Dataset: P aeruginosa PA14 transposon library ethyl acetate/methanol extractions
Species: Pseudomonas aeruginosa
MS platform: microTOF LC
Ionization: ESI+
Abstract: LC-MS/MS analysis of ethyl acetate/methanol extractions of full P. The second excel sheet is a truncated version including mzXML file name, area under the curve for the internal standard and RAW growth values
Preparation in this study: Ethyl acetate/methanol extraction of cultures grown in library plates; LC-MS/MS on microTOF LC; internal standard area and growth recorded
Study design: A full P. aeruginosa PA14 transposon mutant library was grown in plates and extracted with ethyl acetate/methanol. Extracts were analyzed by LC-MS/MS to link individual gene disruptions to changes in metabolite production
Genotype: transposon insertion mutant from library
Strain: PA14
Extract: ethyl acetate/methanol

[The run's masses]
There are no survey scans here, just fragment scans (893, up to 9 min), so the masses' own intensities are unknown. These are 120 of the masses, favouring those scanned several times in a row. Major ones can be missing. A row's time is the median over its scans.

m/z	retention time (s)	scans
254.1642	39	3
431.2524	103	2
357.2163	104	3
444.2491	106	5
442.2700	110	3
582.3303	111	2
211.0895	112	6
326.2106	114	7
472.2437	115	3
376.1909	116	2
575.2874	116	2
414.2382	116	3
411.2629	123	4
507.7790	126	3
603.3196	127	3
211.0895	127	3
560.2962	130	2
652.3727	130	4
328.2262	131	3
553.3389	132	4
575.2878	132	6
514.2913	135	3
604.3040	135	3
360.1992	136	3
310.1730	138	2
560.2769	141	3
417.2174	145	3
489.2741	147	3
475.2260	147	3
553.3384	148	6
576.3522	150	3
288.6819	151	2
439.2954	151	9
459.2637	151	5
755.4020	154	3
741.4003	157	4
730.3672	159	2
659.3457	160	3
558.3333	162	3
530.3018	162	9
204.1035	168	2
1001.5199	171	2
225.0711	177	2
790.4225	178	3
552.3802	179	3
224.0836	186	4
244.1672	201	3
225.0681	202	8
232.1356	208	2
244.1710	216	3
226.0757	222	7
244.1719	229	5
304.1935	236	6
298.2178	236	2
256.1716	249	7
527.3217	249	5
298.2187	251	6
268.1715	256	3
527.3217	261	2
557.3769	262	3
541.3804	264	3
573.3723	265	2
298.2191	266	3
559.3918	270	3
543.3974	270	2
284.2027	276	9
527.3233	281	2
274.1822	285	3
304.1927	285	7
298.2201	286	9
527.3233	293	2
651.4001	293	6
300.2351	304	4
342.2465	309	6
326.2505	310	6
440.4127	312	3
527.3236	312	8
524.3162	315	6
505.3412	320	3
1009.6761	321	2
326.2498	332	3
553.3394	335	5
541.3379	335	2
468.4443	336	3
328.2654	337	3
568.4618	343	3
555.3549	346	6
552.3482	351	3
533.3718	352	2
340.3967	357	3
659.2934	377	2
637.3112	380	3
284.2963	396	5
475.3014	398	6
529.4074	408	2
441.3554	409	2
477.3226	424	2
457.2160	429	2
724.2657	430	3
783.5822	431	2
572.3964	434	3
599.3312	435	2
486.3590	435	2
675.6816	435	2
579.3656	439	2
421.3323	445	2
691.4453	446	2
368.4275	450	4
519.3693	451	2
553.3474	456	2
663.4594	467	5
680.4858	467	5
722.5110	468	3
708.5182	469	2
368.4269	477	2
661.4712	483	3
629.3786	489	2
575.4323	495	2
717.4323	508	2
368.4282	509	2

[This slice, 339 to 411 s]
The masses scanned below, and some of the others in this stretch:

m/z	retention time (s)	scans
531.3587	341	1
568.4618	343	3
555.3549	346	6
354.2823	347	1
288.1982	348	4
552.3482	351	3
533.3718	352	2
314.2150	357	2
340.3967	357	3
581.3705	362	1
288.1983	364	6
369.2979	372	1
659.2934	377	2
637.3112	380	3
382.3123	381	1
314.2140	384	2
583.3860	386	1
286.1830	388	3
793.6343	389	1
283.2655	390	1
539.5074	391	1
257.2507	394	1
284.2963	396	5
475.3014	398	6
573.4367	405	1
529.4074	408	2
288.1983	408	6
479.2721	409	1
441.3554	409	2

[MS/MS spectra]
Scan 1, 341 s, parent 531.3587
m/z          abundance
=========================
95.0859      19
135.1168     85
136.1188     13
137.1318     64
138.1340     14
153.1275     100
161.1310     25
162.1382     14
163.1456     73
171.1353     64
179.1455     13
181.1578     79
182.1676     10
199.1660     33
C28H51O9+; most likely C28H50O9 as [M+H]+. No structure assigned. This scan alone may not settle the call. (p = 0.73).
Candidates for C28H50O9 [M+H]+, with the chance of each:
  CCCCC=CCCCC(CC(=O)OC(CCCCCCC)CC(=O)O)OC1OC(C)C(O)C(O)C1O, p=33%
  CCCCCCCC=CC(CC(=O)O)OC(=O)CC(CCCCCCC)OC1OC(C)C(O)C(O)C1O (in silico), p=3%
  not listed, p=64%
Assigned peaks:
  95.0859: C7H11+
  135.1168: C10H15+
  137.1318: C10H17+
  153.1275: C10H17O+
  161.1310: C12H17+
  181.1578: C12H21O+

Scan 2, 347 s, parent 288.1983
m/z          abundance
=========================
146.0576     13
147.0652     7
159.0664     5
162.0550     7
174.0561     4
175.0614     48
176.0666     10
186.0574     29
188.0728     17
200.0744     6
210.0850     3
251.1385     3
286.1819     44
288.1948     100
Likely calcium adduct ion: CaC17H30N+. (p = 0.56)

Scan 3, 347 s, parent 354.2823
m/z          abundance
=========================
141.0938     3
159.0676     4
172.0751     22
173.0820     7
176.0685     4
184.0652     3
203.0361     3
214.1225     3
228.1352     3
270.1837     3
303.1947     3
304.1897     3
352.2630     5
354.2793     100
Tentative composition C24H36NO+. This scan alone may not settle the call.

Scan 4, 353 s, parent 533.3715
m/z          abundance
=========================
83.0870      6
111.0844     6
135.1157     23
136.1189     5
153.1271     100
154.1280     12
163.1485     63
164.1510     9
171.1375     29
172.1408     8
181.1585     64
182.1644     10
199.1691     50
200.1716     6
[M+H]+ of C28H52O9; a weak lead is CCCCCCCCCC(CC(=O)OC(CCCCCCC)CC(=O)O)OC1OC(C)C(O)C(O)C1O or something close to it. (p = 0.52). Likely class: Fatty Acyls.
Candidates for C28H52O9 [M+H]+, with the chance of each:
  CCCCCCCCCC(CC(=O)OC(CCCCCCC)CC(=O)O)OC1OC(C)C(O)C(O)C1O, p=26%
  CCCCCCCCCC(CC(=O)O)OC(=O)CC(CCCCCCC)OC1OC(C)C(O)C(O)C1O, p=18%
  not listed, p=56%
Assigned peaks:
  83.0870: C6H11+
  135.1157: C10H15+
  153.1271: C10H17O+
  163.1485: C12H19+
  171.1375: C10H19O2+
  181.1585: C12H21O+
  199.1691: C12H23O2+

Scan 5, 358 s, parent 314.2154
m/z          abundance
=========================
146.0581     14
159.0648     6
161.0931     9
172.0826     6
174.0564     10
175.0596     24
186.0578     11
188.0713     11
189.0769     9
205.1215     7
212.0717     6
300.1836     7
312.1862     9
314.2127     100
The ion is C20H28NO2+. This scan alone may not settle the call.

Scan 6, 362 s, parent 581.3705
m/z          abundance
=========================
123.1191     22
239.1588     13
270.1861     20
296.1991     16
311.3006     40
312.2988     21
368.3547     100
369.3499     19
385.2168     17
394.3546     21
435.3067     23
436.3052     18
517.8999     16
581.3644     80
Tentative composition C30H54NaO9+. This scan alone may not settle the call. Much of the strong signal is not assigned to this ion.

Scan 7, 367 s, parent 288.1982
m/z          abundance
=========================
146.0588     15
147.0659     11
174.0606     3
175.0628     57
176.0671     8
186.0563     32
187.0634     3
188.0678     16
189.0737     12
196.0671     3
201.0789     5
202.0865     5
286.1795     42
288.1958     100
Likely calcium adduct ion: CaC17H30N+. (p = 0.56)

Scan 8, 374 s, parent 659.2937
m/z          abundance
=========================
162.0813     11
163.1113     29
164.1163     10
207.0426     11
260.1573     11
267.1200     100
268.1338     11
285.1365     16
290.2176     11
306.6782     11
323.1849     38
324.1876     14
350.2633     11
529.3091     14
Tentative composition C33H50NaO8P2+. Another ion of the same compound would help confirm this. (p = 0.56).
Assigned peaks:
  163.1113: C11H15O+

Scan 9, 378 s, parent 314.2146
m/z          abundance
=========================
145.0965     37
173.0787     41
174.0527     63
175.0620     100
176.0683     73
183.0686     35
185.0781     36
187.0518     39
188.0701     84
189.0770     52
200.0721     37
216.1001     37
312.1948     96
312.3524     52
Tentative composition C20H28NO2+. This scan alone may not settle the call.

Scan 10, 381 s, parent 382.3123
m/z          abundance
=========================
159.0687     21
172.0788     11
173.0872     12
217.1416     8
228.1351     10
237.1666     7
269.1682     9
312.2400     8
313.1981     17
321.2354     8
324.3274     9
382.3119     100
Tentative composition C26H40NO+. This scan alone may not settle the call.

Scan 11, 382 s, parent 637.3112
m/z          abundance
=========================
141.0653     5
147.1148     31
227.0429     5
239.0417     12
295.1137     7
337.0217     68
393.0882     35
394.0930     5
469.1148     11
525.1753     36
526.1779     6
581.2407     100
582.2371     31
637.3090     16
Tentative composition C33H51O8P2+. (p = 0.58).
Candidates for C33H50O8P2 [M+H]+, with the chance of each:
  CC(C)(C)c1ccc(OP2(=O)OCC3(CO2)COP(=O)(Oc2ccc(C(C)(C)C)cc2C(C)(C)C)OC3)c(C(C)(C)C)c1, p=47%
  not listed, p=53%
Assigned peaks:
  239.0417: C4H17O7P2+
  295.1137: C22H15O+
  393.0882: C15H23O8P2+
  469.1148: C21H27O8P2+
  525.1753: C25H35O8P2+
  581.2407: C29H43O8P2+
  637.3090: C33H51O8P2+ precursor

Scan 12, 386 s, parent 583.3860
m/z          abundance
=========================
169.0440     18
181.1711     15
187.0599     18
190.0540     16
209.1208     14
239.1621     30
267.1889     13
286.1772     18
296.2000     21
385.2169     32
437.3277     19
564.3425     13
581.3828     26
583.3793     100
C30H56NaO9+; most likely C30H56O9 as [M+Na]+. No structure assigned. This scan alone may not settle the call. (p = 0.83).
Candidates for C30H56O9 [M+Na]+, with the chance of each:
  CCCCCCCCCC(CC(=O)O)OC(=O)CC(CCCCCCCCC)OC1OC(C)C(O)C(O)C1O, p=40%
  not listed, p=60%
Assigned peaks:
  187.0599: C8H11O5+
  385.2169: C18H34NaO7+
  583.3793: C30H56NaO9+ precursor

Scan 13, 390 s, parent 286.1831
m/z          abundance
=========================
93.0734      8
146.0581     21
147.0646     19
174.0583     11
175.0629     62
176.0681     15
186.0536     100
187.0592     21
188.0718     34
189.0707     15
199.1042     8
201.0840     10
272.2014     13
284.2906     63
Tentative composition C18H24NO2+. This scan alone may not settle the call. (p = 0.84).
Assigned peaks:
  186.0536: C11H8NO2+
  188.0718: C11H10NO2+

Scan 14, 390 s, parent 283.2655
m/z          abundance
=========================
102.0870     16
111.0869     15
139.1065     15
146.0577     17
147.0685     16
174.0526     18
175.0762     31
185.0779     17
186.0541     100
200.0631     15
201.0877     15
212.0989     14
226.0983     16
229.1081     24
Tentative composition C18H35O2+. This scan alone may not settle the call. Much of the strong signal is not assigned to this ion.

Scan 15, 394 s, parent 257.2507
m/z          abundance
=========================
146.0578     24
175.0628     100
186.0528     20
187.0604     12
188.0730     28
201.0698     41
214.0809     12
Tentative composition C16H33O2+. This scan alone may not settle the call. Much of the strong signal is not assigned to this ion.

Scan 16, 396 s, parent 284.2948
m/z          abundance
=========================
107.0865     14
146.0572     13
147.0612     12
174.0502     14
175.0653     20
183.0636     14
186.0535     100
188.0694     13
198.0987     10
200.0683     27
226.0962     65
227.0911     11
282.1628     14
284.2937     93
Tentative composition C18H38NO+. Much of the strong signal is not assigned to this ion.

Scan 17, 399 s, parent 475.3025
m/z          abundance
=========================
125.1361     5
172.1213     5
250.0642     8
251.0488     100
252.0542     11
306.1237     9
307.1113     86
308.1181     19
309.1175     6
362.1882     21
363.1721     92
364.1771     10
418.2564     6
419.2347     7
C28H44O4P+; most likely C28H43O4P as [M+H]+. No structure assigned. (p = 0.87). Likely class: Organic phosphoric acids and derivatives.
Assigned peaks:
  307.1113: C16H20O4P+
  363.1721: C20H28O4P+
  419.2347: C24H36O4P+

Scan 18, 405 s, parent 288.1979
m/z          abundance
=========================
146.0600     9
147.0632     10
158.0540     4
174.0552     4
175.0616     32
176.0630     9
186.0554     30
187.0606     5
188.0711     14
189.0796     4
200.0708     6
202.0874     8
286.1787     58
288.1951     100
Likely calcium adduct ion: CaC17H30N+. (p = 0.56)

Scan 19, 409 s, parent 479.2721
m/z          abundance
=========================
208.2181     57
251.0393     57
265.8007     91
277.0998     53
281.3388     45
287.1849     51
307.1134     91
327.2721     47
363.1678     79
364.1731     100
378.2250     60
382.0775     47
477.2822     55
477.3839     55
Tentative composition C28H41NaO3P+. Another ion of the same compound would help confirm this.

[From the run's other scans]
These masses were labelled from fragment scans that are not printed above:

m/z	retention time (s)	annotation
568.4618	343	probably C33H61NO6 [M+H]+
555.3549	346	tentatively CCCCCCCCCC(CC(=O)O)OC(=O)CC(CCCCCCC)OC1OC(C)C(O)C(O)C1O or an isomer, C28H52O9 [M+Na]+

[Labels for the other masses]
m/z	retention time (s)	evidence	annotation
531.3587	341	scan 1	probably C28H50O9 [M+H]+
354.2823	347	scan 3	tentatively C24H36NO+
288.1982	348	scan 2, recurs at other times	probably a calcium adduct ion (perhaps background, or a peak's tail)
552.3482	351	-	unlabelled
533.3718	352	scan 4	tentatively CCCCCCCCCC(CC(=O)OC(CCCCCCC)CC(=O)O)OC1OC(C)C(O)C(O)C1O or an isomer, C28H52O9 [M+H]+
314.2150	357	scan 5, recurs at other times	probably C20H28NO2+ (perhaps background, or a peak's tail)
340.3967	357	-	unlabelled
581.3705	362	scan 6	tentatively C30H54NaO9+ (the spectrum may be mixed)
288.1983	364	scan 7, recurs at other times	probably a calcium adduct ion (perhaps background, or a peak's tail)
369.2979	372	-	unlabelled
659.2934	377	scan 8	tentatively C33H50NaO8P2+
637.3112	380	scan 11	tentatively C33H51O8P2+
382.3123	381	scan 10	tentatively C26H40NO+
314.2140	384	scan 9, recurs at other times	tentatively C20H28NO2+ (perhaps background, or a peak's tail)
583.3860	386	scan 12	probably C30H56O9 [M+Na]+
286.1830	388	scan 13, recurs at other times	tentatively C18H24NO2+ (perhaps background, or a peak's tail)
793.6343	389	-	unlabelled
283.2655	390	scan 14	tentatively C18H35O2+ (the spectrum may be mixed)
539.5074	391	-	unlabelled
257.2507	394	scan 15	tentatively C16H33O2+ (the spectrum may be mixed)
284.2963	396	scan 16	tentatively C18H38NO+ (the spectrum may be mixed)
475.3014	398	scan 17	probably C28H43O4P [M+H]+
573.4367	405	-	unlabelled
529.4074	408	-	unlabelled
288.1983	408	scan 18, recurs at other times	probably a calcium adduct ion (perhaps background, or a peak's tail)
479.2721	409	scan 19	tentatively C28H41NaO3P+
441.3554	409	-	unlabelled